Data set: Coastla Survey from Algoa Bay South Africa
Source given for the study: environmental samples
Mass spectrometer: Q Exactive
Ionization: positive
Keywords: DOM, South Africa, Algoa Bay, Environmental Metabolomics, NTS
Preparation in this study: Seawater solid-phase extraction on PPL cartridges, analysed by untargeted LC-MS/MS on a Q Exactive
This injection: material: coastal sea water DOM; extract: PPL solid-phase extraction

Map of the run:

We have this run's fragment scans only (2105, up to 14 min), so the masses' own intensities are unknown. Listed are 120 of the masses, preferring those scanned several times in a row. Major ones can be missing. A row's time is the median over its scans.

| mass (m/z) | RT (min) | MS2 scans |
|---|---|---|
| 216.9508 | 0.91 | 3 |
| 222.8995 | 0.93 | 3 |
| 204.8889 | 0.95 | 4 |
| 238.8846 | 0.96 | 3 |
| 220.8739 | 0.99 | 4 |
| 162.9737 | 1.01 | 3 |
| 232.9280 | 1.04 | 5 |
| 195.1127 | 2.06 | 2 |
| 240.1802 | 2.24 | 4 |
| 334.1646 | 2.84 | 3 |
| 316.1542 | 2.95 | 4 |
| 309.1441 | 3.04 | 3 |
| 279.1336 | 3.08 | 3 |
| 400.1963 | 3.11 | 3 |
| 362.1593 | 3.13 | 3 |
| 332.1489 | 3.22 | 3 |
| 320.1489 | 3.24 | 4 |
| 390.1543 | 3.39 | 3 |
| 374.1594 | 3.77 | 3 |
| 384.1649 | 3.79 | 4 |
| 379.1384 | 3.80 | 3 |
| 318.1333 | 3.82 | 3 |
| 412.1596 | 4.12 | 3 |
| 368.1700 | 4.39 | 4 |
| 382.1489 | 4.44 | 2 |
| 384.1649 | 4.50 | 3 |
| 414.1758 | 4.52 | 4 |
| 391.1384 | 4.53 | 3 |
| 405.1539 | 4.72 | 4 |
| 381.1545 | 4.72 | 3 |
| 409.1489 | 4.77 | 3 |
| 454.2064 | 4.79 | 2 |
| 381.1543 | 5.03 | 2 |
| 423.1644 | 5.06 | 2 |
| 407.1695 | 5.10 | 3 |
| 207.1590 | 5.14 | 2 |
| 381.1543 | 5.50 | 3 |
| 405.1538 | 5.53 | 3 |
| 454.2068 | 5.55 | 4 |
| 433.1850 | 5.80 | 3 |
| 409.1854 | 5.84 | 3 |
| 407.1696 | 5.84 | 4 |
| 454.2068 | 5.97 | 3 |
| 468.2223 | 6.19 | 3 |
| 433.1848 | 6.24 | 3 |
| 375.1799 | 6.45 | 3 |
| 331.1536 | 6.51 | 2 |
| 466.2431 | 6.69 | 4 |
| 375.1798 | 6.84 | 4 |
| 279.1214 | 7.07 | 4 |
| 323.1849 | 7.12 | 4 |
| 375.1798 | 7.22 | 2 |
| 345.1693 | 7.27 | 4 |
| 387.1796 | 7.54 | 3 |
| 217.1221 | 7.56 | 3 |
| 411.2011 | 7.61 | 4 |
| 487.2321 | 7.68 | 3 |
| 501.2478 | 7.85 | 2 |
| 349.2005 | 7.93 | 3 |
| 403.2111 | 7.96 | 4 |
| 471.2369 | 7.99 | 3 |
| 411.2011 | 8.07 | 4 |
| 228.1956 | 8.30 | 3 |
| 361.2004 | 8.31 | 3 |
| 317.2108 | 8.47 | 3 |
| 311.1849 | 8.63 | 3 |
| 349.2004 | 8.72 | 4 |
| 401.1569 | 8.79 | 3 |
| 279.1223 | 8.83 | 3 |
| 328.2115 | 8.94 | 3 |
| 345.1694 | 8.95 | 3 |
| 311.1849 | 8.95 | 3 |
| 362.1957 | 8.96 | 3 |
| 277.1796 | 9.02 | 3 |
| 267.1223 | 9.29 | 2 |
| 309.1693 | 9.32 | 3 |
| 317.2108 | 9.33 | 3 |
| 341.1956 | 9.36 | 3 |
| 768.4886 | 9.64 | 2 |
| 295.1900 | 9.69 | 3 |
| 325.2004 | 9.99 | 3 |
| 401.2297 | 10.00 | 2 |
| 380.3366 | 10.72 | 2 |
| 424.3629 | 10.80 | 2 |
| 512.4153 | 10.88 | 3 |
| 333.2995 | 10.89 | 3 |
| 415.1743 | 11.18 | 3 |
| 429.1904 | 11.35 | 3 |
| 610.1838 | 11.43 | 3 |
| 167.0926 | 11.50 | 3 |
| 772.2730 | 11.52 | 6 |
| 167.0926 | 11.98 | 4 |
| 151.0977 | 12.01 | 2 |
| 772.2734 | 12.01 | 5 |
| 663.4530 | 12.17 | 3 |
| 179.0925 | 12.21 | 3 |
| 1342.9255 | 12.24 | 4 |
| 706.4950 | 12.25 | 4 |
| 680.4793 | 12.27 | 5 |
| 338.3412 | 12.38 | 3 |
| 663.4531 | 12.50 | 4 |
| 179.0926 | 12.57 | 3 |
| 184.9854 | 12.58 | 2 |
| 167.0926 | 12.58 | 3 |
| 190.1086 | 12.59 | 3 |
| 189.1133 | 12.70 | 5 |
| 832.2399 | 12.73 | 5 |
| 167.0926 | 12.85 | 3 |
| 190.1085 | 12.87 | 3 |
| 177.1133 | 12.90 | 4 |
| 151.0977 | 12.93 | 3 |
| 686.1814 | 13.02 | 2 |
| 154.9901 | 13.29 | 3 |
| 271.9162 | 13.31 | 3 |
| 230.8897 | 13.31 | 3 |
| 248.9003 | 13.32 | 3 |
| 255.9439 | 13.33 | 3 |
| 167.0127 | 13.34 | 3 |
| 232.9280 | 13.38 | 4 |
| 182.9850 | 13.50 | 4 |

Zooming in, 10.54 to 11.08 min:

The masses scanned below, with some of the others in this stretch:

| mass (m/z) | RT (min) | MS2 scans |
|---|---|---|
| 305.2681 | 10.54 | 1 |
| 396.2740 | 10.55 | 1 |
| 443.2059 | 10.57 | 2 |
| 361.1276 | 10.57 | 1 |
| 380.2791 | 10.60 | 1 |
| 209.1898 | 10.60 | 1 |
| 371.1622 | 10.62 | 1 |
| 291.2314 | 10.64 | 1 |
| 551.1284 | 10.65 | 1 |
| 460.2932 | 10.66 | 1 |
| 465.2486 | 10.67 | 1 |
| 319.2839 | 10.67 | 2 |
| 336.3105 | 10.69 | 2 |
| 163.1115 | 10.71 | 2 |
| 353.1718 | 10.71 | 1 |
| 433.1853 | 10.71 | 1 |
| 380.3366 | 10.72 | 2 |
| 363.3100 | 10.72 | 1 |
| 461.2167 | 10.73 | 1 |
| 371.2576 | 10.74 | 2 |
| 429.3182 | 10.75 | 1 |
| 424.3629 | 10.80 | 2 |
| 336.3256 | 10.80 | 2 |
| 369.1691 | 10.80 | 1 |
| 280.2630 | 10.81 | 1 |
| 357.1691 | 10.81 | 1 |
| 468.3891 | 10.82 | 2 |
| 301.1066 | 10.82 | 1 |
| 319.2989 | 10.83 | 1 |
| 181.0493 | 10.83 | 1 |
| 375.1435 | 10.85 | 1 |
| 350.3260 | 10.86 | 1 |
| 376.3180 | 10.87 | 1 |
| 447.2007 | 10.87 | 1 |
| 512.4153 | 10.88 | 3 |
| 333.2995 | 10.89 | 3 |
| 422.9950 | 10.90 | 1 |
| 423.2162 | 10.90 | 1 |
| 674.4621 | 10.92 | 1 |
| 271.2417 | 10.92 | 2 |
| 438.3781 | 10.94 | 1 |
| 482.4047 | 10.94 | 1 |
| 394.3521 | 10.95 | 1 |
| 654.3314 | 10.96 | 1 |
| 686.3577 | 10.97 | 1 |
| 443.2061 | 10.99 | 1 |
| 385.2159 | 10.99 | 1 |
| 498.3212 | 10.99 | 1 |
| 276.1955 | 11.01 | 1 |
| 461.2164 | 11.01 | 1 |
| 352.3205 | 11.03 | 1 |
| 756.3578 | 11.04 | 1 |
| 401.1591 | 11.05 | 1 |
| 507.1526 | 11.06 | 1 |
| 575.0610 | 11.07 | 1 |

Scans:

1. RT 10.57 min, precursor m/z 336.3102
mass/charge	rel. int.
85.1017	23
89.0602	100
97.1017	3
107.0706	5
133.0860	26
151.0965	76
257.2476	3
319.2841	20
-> Likely Triethylene Glycol Monododecyl Ether, CCCCCCCCCCCCOCCOCCOCCO or a close isomer (C18H38O4, [M+NH4]+). Class: Organooxygen compounds.
Peak formulas, by exact mass: 85.1017 C6H13+ | 107.0706 C4H11O3+ | 151.0965 C6H15O4+ | 319.2841 C18H39O4+ (loss of NH3)

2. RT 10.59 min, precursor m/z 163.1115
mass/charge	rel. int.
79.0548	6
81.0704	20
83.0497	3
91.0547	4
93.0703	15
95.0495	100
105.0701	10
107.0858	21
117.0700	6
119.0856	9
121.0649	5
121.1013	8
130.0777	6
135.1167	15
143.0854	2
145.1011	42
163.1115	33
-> The ion is C11H15O+.
Peak formulas, by exact mass: 79.0548 C6H7+ (loss of C5H8O) | 81.0704 C6H9+ (loss of C5H6O) | 93.0703 C7H9+ (loss of C4H6O) | 95.0495 C6H7O+ (loss of C5H8) | 105.0701 C8H9+ (loss of C3H6O) | 107.0858 C8H11+ (loss of C3H4O) | 117.0700 C9H9+ (loss of C2H6O) | 119.0856 C9H11+ (loss of C2H4O) | 121.0649 C8H9O+ (loss of C3H6) | 121.1013 C9H13+ (loss of C2H2O) | 135.1167 C10H15+ (loss of CO) | 145.1011 C11H13+ (loss of H2O) | 163.1115 C11H15O+ (precursor)

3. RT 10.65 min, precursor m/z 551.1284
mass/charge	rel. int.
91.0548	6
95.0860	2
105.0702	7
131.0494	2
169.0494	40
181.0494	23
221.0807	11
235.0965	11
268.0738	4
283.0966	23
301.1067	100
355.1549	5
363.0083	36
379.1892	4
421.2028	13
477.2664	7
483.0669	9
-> Small ions: 105.0702 C8H9+, 91.0548 C7H7+.

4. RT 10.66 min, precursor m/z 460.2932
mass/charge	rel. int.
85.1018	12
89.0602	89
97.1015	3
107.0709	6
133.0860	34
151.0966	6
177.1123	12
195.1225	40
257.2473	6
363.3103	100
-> Likely CCCCCCCCCCCCOCCOCCOCCOCCOS(=O)(=O)O or a close isomer (C20H42O8S, [M+NH4]+). Class: Organic sulfuric acids and derivatives.
Peak formulas, by exact mass: 85.1018 C6H13+ | 89.0602 C4H9O2+ | 107.0709 C4H11O3+ | 133.0860 C6H13O3+ | 151.0966 C6H15O4+ | 177.1123 C8H17O4+ | 195.1225 C8H19O5+ | 257.2473 C16H33O2+ | 363.3103 C20H43O5+ (loss of H3NO3S)

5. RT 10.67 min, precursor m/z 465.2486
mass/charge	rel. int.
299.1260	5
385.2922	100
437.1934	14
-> Appears at about the same time as scan 4, and the two masses fit one molecule, C20H42O8S, as [M+NH4]+ there and [M+Na]+ here. Likely CCCCCCCCCCCCOCCOCCOCCOCCOS(=O)(=O)O or a close isomer (C20H42O8S, [M+Na]+). This ion alone may not settle the call.
Peak formulas, by exact mass: 385.2922 C20H42NaO5+ (loss of SO3)

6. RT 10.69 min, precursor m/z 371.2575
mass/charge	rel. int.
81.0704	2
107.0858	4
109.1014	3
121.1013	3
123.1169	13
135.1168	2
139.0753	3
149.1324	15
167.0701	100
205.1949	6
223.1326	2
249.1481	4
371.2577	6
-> The ion is C24H35O3+.
Peak formulas, by exact mass: 123.1169 C9H15+ | 149.1324 C11H17+ | 167.0701 C9H11O3+ | 205.1949 C15H25+ | 249.1481 C15H21O3+ | 371.2577 C24H35O3+ (precursor)

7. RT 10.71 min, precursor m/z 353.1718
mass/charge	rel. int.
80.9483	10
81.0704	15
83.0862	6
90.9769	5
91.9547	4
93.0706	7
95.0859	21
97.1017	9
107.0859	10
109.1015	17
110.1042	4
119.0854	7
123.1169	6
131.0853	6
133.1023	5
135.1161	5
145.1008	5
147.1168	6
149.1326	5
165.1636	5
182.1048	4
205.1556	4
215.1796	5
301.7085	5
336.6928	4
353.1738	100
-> Tentative composition C20H26NaO4+.
Peak formulas, by exact mass: 81.0704 C6H9+ | 83.0862 C6H11+ | 93.0706 C7H9+ | 95.0859 C7H11+ | 97.1017 C7H13+ | 107.0859 C8H11+ | 109.1015 C8H13+ | 119.0854 C9H11+ | 123.1169 C9H15+ | 131.0853 C10H11+ | 133.1023 C10H13+ | 145.1008 C11H13+ | 147.1168 C11H15+ | 149.1326 C11H17+ | 165.1636 C12H21+ | 215.1796 C16H23+ | 353.1738 C20H26NaO4+ (precursor)

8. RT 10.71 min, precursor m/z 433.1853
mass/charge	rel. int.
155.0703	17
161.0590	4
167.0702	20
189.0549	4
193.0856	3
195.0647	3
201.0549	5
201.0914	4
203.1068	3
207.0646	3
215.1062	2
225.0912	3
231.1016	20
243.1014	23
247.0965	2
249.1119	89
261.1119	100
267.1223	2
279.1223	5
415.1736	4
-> Likely formula C23H28O8 ([M+H]+, ion C23H29O8+).
Chance of each structure for C23H28O8 [M+H]+: CCc1oc(=O)c(Cc2c(O)c3c(c(C(=O)C(C)CC)c2O)OCC(O)C3)c(O)c1C 12% | C=C(C)C(O)Cc1c(O)c(Cc2c(O)c(C)c(CC)oc2=O)c(O)c(C(=O)CC)c1O (in silico) 8% | none of these 80%
Peak formulas, by exact mass: 155.0703 C8H11O3+ | 167.0702 C9H11O3+ | 201.0549 C12H9O3+ | 231.1016 C14H15O3+ | 243.1014 C15H15O3+ | 249.1119 C14H17O4+ | 261.1119 C15H17O4+ | 279.1223 C15H19O5+

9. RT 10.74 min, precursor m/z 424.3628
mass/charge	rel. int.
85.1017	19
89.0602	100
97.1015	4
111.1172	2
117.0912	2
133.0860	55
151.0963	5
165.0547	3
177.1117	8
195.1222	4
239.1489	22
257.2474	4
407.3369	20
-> Likely Laureth-5, CCCCCCCCCCCCOCCOCCOCCOCCOCCO or a close isomer (C22H46O6, [M+NH4]+). Class: Organooxygen compounds.
Peak formulas, by exact mass: 85.1017 C6H13+ | 151.0963 C6H15O4+ | 239.1489 C10H23O6+ | 407.3369 C22H47O6+ (loss of NH3)

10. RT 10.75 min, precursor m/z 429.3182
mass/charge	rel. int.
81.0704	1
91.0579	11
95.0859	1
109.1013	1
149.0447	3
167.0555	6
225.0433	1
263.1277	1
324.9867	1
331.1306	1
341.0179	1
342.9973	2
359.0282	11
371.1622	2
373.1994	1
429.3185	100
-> Appears at about the same time as scan 9, and together they fit one molecule, C22H46O6, as [M+NH4]+ there and [M+Na]+ here. The ion is then C22H46NaO6+.

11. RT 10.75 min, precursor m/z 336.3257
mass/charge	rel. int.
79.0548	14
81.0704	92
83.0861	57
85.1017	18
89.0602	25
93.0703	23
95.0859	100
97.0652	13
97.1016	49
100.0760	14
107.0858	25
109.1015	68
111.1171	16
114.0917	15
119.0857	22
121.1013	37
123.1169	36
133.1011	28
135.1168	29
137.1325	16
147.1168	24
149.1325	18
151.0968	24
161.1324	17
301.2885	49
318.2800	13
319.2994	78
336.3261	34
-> Likely formula C22H41NO ([M+H]+, ion C22H42NO+).
Peak formulas, by exact mass: 79.0548 C6H7+ | 81.0704 C6H9+ | 83.0861 C6H11+ | 85.1017 C6H13+ | 93.0703 C7H9+ | 95.0859 C7H11+ | 97.0652 C6H9O+ | 97.1016 C7H13+ | 100.0760 C5H10NO+ | 107.0858 C8H11+ | 109.1015 C8H13+ | 111.1171 C8H15+ | 114.0917 C6H12NO+ | 119.0857 C9H11+ | 121.1013 C9H13+ | 123.1169 C9H15+ | 133.1011 C10H13+ | 135.1168 C10H15+ | 137.1325 C10H17+ | 147.1168 C11H15+ | 149.1325 C11H17+ | 161.1324 C12H17+ | 301.2885 C22H37+ (loss of H2O + NH3) | 319.2994 C22H39O+ (loss of NH3) | 336.3261 C22H42NO+ (precursor)

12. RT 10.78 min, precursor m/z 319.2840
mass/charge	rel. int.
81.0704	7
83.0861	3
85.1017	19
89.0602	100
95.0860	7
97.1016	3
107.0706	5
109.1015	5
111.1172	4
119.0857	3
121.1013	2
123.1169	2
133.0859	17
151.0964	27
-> This mass peaks at the same time as that of scan 1, and the two masses fit one molecule, C18H38O4, as [M+NH4]+ there and [M+H]+ here. Level 3: C18H38O4 | [M+H]+ | Triethylene Glycol Monododecyl Ether or isomer | CCCCCCCCCCCCOCCOCCOCCO The spectrum does not place double bonds or branches.
Peak formulas, by exact mass: 85.1017 C6H13+ | 97.1016 C7H13+ | 107.0706 C4H11O3+ | 151.0964 C6H15O4+

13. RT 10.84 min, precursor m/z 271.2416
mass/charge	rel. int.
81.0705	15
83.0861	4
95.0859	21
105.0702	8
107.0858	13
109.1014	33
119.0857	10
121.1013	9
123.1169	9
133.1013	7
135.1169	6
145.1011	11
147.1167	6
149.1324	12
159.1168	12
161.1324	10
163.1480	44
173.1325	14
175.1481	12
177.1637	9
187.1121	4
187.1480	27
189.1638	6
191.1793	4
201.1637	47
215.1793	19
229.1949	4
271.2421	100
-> The ion is C20H31+.
Peak formulas, by exact mass: 81.0705 C6H9+ | 83.0861 C6H11+ | 95.0859 C7H11+ | 105.0702 C8H9+ | 107.0858 C8H11+ | 109.1014 C8H13+ | 119.0857 C9H11+ | 121.1013 C9H13+ | 123.1169 C9H15+ | 133.1013 C10H13+ | 135.1169 C10H15+ | 145.1011 C11H13+ | 147.1167 C11H15+ | 149.1324 C11H17+ | 159.1168 C12H15+ | 161.1324 C12H17+ | 163.1480 C12H19+ | 173.1325 C13H17+ (loss of C7H14) | 175.1481 C13H19+ (loss of C7H12) | 177.1637 C13H21+ (loss of C7H10) | 187.1480 C14H19+ (loss of C6H12) | 189.1638 C14H21+ (loss of C6H10) | 191.1793 C14H23+ (loss of C6H8) | 201.1637 C15H21+ (loss of C5H10) | 215.1793 C16H23+ (loss of C4H8) | 229.1949 C17H25+ (loss of C3H6) | 271.2421 C20H31+ (precursor)

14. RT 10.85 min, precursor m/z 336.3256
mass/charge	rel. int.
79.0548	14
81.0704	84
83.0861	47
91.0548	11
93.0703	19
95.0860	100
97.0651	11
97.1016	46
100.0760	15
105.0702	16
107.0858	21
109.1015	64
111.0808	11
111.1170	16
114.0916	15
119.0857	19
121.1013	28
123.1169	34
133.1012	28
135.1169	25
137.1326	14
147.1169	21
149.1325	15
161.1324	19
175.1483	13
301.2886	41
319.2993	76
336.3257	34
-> Likely formula C22H41NO ([M+H]+, ion C22H42NO+).
Peak formulas, by exact mass: 79.0548 C6H7+ | 81.0704 C6H9+ | 83.0861 C6H11+ | 91.0548 C7H7+ | 93.0703 C7H9+ | 95.0860 C7H11+ | 97.0651 C6H9O+ | 97.1016 C7H13+ | 100.0760 C5H10NO+ | 105.0702 C8H9+ | 107.0858 C8H11+ | 109.1015 C8H13+ | 111.0808 C7H11O+ | 111.1170 C8H15+ | 114.0916 C6H12NO+ | 119.0857 C9H11+ | 121.1013 C9H13+ | 123.1169 C9H15+ | 133.1012 C10H13+ | 135.1169 C10H15+ | 137.1326 C10H17+ | 147.1169 C11H15+ | 149.1325 C11H17+ | 161.1324 C12H17+ | 175.1483 C13H19+ | 301.2886 C22H37+ (loss of H2O + NH3) | 319.2993 C22H39O+ (loss of NH3) | 336.3257 C22H42NO+ (precursor)

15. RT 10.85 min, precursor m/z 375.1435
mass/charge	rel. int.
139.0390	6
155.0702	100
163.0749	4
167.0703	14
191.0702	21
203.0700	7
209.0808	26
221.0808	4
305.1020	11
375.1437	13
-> The ion is C20H23O7+.
Peak formulas, by exact mass: 139.0390 C7H7O3+ | 155.0702 C8H11O3+ | 167.0703 C9H11O3+ | 191.0702 C11H11O3+ | 203.0700 C12H11O3+ | 209.0808 C11H13O4+ | 305.1020 C16H17O6+ (loss of C4H6O) | 375.1437 C20H23O7+ (precursor)

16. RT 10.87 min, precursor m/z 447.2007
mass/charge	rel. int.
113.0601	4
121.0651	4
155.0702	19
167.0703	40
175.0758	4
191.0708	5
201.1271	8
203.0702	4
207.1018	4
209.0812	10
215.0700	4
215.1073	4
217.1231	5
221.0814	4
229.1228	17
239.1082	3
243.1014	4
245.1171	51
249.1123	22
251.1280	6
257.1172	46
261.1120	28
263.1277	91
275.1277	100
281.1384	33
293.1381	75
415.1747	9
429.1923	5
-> Likely formula C24H30O8 ([M+H]+, ion C24H31O8+).
Chance of each structure for C24H30O8 [M+H]+: C=C(C)C(O)Cc1c(O)c(Cc2c(O)c(C)c(CC)oc2=O)c(O)c(C(=O)C(C)C)c1O 50% | none of these 50%
Peak formulas, by exact mass: 113.0601 C6H9O2+ | 121.0651 C8H9O+ | 155.0702 C8H11O3+ | 167.0703 C9H11O3+ | 191.0708 C11H11O3+ | 201.1271 C14H17O+ | 207.1018 C12H15O3+ | 209.0812 C11H13O4+ | 215.0700 C13H11O3+ | 217.1231 C14H17O2+ | 229.1228 C15H17O2+ | 245.1171 C15H17O3+ | 249.1123 C14H17O4+ | 251.1280 C14H19O4+ | 257.1172 C16H17O3+ | 261.1120 C15H17O4+ | 263.1277 C15H19O4+ | 275.1277 C16H19O4+ | 281.1384 C15H21O5+ | 293.1381 C16H21O5+ | 415.1747 C23H27O7+ (loss of CH4O) | 429.1923 C24H29O7+ (loss of H2O)

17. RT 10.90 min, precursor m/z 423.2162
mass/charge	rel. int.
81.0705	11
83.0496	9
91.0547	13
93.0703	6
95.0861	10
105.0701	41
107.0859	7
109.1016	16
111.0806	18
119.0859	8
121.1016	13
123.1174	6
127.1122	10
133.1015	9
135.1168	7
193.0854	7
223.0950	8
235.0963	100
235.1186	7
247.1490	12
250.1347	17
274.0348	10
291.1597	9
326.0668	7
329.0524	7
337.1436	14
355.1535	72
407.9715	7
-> Tentative composition C26H31O5+.
Peak formulas, by exact mass: 81.0705 C6H9+ | 83.0496 C5H7O+ | 91.0547 C7H7+ | 93.0703 C7H9+ | 95.0861 C7H11+ | 105.0701 C8H9+ | 107.0859 C8H11+ | 109.1016 C8H13+ | 111.0806 C7H11O+ | 119.0859 C9H11+ | 121.1016 C9H13+ | 123.1174 C9H15+ | 127.1122 C8H15O+ | 133.1015 C10H13+ | 135.1168 C10H15+ | 193.0854 C11H13O3+ | 235.0963 C13H15O4+ | 247.1490 C19H19+ | 250.1347 C18H18O+• | 291.1597 C17H23O4+ | 337.1436 C21H21O4+ (loss of C5H10O) | 355.1535 C21H23O5+ (loss of C5H8)

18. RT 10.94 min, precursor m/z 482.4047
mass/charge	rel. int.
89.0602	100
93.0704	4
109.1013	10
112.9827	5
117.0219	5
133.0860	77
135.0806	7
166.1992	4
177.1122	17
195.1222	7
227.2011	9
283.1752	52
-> Likely formula C25H52O7 ([M+NH4]+, ion C25H56NO7+). Class: Organooxygen compounds.
Chance of each structure for C25H52O7 [M+NH4]+: CCCCCCCCCCCCCOCCOCCOCCOCCOCCOCCO 28% | CCCCCCCCCCCC(C)OCCOCCOCCOCCOCCOCCO (in silico) 6% | none of these 66%
Peak formulas, by exact mass: 93.0704 C7H9+ | 109.1013 C8H13+ | 195.1222 C8H19O5+ | 227.2011 C14H27O2+ | 283.1752 C12H27O7+

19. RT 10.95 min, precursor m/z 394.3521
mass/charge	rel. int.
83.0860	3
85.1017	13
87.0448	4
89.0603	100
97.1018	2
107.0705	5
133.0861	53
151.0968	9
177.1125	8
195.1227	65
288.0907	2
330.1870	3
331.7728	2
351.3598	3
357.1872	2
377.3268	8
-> Likely formula C21H44O5 ([M+NH4]+, ion C21H48NO5+). Class: Organooxygen compounds.
Chance of each structure for C21H44O5 [M+NH4]+: 2-[2-[2-(2-tridecoxyethoxy)ethoxy]ethoxy]ethanol, CCCCCCCCCCCCCOCCOCCOCCOCCO 13% | 2-[2-[2-(2-tridecan-7-yloxyethoxy)ethoxy]ethoxy]ethanol, CCCCCCC(CCCCCC)OCCOCCOCCOCCO 6% | CCCCCCCCCCCC(C)OCCOCCOCCOCCO (in silico) 4% | none of these 77%
Peak formulas, by exact mass: 85.1017 C6H13+ | 107.0705 C4H11O3+ | 151.0968 C6H15O4+ | 195.1227 C8H19O5+ | 377.3268 C21H45O5+ (loss of NH3)

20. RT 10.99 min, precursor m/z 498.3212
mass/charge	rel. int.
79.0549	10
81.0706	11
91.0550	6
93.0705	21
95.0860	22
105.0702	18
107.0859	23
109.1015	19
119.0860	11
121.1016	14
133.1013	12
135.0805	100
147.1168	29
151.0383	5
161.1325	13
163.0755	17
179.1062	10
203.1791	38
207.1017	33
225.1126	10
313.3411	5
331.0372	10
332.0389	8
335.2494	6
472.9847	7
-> Tentative composition C30H44NO5+.
Peak formulas, by exact mass: 79.0549 C6H7+ | 81.0706 C6H9+ | 91.0550 C7H7+ | 93.0705 C7H9+ | 95.0860 C7H11+ | 105.0702 C8H9+ | 107.0859 C8H11+ | 109.1015 C8H13+ | 119.0860 C9H11+ | 121.1016 C9H13+ | 133.1013 C10H13+ | 147.1168 C11H15+ | 151.0383 C8H7O3+ | 161.1325 C12H17+ | 163.0755 C10H11O2+ | 179.1062 C11H15O2+ | 203.1791 C15H23+ | 207.1017 C12H15O3+ | 225.1126 C12H17O4+

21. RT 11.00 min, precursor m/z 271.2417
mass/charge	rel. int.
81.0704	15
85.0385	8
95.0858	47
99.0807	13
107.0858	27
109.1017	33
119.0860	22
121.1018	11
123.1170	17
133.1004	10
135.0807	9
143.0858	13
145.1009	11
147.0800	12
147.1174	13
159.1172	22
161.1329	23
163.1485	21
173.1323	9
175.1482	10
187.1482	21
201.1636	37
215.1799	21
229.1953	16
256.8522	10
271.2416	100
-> The ion is C20H31+.
Peak formulas, by exact mass: 81.0704 C6H9+ | 95.0858 C7H11+ | 107.0858 C8H11+ | 109.1017 C8H13+ | 119.0860 C9H11+ | 121.1018 C9H13+ | 123.1170 C9H15+ | 143.0858 C11H11+ | 145.1009 C11H13+ | 147.1174 C11H15+ | 159.1172 C12H15+ | 161.1329 C12H17+ | 163.1485 C12H19+ | 173.1323 C13H17+ (loss of C7H14) | 175.1482 C13H19+ (loss of C7H12) | 187.1482 C14H19+ (loss of C6H12) | 201.1636 C15H21+ (loss of C5H10) | 215.1799 C16H23+ (loss of C4H8) | 229.1953 C17H25+ (loss of C3H6) | 271.2416 C20H31+ (precursor)

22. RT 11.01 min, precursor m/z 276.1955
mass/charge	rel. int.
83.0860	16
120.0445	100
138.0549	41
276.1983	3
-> The ion is C17H26NO2+. Class: Prenol lipids.
Peak formulas, by exact mass: 83.0860 C6H11+ | 120.0445 C7H6NO+ | 138.0549 C7H8NO2+ | 276.1983 C17H26NO2+ (precursor)

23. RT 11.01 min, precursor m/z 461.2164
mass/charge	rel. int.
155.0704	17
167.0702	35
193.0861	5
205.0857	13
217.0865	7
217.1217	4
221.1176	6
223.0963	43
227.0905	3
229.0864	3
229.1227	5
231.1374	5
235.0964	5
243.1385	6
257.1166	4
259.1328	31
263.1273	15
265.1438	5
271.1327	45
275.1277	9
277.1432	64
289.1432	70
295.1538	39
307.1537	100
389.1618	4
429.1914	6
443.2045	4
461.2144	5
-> Likely formula C25H32O8 ([M+H]+, ion C25H33O8+).
Peak formulas, by exact mass: 155.0704 C8H11O3+ | 167.0702 C9H11O3+ | 193.0861 C11H13O3+ | 205.0857 C12H13O3+ | 217.0865 C13H13O3+ | 221.1176 C13H17O3+ | 223.0963 C12H15O4+ | 229.1227 C15H17O2+ | 231.1374 C15H19O2+ | 235.0964 C13H15O4+ | 243.1385 C16H19O2+ | 259.1328 C16H19O3+ | 263.1273 C15H19O4+ | 265.1438 C15H21O4+ | 271.1327 C17H19O3+ | 275.1277 C16H19O4+ | 277.1432 C16H21O4+ | 289.1432 C17H21O4+ | 295.1538 C16H23O5+ | 307.1537 C17H23O5+ | 429.1914 C24H29O7+ (loss of CH4O) | 461.2144 C25H33O8+ (precursor)

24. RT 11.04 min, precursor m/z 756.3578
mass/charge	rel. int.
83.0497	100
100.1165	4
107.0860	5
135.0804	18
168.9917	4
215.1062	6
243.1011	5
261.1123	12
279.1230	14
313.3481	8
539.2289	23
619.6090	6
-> Likely formula C40H50O13 ([M+NH4]+, ion C40H54NO13+).
Chance of each structure for C40H50O13 [M+NH4]+: CC=C(C)C(=O)OC(C1=C(C)C(=O)OC1OC1OC(=O)C(C)=C1C(OC(=O)C(C)=CC)C1(C)C(C)CCC2OC21C=O)C1(C)C(C)CCC2OC21C=O 12% | none of these 88%
Peak formulas, by exact mass: 83.0497 C5H7O+ | 107.0860 C8H11+ | 215.1062 C14H15O2+ | 243.1011 C15H15O3+ | 261.1123 C15H17O4+ | 279.1230 C15H19O5+ | 539.2289 C30H35O9+

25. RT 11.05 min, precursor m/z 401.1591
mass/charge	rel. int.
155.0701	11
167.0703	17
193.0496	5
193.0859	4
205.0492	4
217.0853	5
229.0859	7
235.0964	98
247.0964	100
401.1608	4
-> Likely formula C22H24O7 ([M+H]+, ion C22H25O7+).
Peak formulas, by exact mass: 155.0701 C8H11O3+ | 167.0703 C9H11O3+ | 193.0496 C10H9O4+ | 205.0492 C11H9O4+ | 229.0859 C14H13O3+ | 235.0964 C13H15O4+ | 247.0964 C14H15O4+ | 401.1608 C22H25O7+ (precursor)

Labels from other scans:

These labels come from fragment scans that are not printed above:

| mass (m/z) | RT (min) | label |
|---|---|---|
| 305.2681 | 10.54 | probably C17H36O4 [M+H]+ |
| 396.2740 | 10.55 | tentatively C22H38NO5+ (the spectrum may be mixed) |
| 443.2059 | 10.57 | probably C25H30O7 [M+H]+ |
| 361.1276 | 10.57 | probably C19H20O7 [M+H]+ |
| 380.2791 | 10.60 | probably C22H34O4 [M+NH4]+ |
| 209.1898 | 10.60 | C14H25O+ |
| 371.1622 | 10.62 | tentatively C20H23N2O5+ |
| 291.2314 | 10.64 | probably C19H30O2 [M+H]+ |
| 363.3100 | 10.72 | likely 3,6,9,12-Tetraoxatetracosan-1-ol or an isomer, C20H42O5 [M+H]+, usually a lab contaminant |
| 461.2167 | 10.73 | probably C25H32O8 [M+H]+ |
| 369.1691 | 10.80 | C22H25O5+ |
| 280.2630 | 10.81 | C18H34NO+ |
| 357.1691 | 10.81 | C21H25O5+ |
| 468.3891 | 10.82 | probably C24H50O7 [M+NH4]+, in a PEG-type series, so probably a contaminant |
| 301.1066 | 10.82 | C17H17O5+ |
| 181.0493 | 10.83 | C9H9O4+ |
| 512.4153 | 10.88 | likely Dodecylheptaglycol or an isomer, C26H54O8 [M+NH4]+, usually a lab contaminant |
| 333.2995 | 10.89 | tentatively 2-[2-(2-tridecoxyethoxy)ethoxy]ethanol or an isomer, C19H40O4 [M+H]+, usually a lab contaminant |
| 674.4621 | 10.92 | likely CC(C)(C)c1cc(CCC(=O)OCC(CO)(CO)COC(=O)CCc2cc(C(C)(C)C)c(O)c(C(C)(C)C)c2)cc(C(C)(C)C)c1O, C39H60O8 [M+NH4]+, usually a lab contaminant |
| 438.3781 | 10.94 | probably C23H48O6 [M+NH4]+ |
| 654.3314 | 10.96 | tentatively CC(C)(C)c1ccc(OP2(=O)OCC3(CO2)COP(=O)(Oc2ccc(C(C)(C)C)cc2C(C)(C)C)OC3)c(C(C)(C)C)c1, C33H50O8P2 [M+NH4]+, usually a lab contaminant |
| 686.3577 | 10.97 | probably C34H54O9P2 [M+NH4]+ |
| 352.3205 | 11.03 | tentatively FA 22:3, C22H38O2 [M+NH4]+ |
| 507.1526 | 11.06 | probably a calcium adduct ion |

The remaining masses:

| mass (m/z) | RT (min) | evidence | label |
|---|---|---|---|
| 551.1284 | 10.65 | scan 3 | no label |
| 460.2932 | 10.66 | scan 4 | likely CCCCCCCCCCCCOCCOCCOCCOCCOS(=O)(=O)O or an isomer, C20H42O8S [M+NH4]+, usually a lab contaminant |
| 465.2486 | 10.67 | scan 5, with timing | probably [M+Na]+ of the molecule that gives 460.2932 (likely CCCCCCCCCCCCOCCOCCOCCOCCOS(=O)(=O)O or an isomer), usually a lab contaminant |
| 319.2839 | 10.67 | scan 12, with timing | probably [M+H]+ of the molecule that gives 336.3105 (likely Triethylene Glycol Monododecyl Ether or an isomer), usually a lab contaminant |
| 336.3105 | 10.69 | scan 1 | likely Triethylene Glycol Monododecyl Ether or an isomer, C18H38O4 [M+NH4]+, usually a lab contaminant |
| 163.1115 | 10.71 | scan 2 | C11H15O+ |
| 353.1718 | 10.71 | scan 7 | tentatively C20H26NaO4+ |
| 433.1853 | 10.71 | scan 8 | probably C23H28O8 [M+H]+ |
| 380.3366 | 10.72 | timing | probably [M+NH4]+ of the molecule that gives 363.3100 (likely 3,6,9,12-Tetraoxatetracosan-1-ol or an isomer), usually a lab contaminant |
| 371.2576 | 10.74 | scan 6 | C24H35O3+ |
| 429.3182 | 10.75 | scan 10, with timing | probably [M+Na]+ of the molecule that gives 424.3629 (likely Laureth-5 or an isomer), usually a lab contaminant |
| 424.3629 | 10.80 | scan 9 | likely Laureth-5 or an isomer, C22H46O6 [M+NH4]+, usually a lab contaminant |
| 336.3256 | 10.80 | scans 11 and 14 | probably C22H41NO [M+H]+ |
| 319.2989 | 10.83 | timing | probably [M+H-NH3]+ of the molecule that gives 336.3256 (C22H41NO) |
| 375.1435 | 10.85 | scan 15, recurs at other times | C20H23O7+ (perhaps background, or a peak's tail) |
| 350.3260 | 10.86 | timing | probably [M+NH4]+ of the molecule that gives 333.2995 (tentatively 2-[2-(2-tridecoxyethoxy)ethoxy]ethanol or an isomer), usually a lab contaminant |
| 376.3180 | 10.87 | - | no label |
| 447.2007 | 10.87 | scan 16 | probably C24H30O8 [M+H]+ |
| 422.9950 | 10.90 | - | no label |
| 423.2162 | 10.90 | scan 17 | tentatively C26H31O5+ |
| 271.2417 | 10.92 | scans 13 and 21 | C20H31+ |
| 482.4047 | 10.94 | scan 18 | probably C25H52O7 [M+NH4]+ |
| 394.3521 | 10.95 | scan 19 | probably C21H44O5 [M+NH4]+ |
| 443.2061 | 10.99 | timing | probably [M+H-H2O]+ of the molecule that gives 461.2164 (C25H32O8) |
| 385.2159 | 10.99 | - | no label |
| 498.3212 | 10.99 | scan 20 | tentatively C30H44NO5+ |
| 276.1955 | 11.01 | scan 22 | C17H26NO2+ |
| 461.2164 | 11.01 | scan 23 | probably C25H32O8 [M+H]+ |
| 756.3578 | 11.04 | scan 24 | probably C40H50O13 [M+NH4]+ |
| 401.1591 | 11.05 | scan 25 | probably C22H24O7 [M+H]+ |
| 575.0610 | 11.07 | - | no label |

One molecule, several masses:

- At 10.66 min, 2 masses probably come from one molecule, likely CCCCCCCCCCCCOCCOCCOCCOCCOS(=O)(=O)O or an isomer (C20H42O8S), usually a lab contaminant: 460.2932 [M+NH4]+ and 465.2486 [M+Na]+.
- At 10.69 min, 2 masses probably come from one molecule, likely Triethylene Glycol Monododecyl Ether or an isomer (C18H38O4), usually a lab contaminant: 336.3105 [M+NH4]+ and 319.2839 [M+H]+.
- At 10.72 min, 2 masses probably come from one molecule, likely 3,6,9,12-Tetraoxatetracosan-1-ol or an isomer (C20H42O5), usually a lab contaminant: 363.3100 [M+H]+ and 380.3366 [M+NH4]+.
- At 10.80 min, 2 masses probably come from one molecule, likely Laureth-5 or an isomer (C22H46O6), usually a lab contaminant: 424.3629 [M+NH4]+ and 429.3182 [M+Na]+.
- At 10.80 min, 2 masses probably come from one molecule, C22H41NO: 336.3256 [M+H]+ and 319.2989 [M+H-NH3]+.
- At 10.89 min, 2 masses probably come from one molecule, tentatively 2-[2-(2-tridecoxyethoxy)ethoxy]ethanol or an isomer (C19H40O4), usually a lab contaminant: 333.2995 [M+H]+ and 350.3260 [M+NH4]+.
- At 11.01 min, 2 masses probably come from one molecule, C25H32O8: 461.2164 [M+H]+ and 443.2061 [M+H-H2O]+.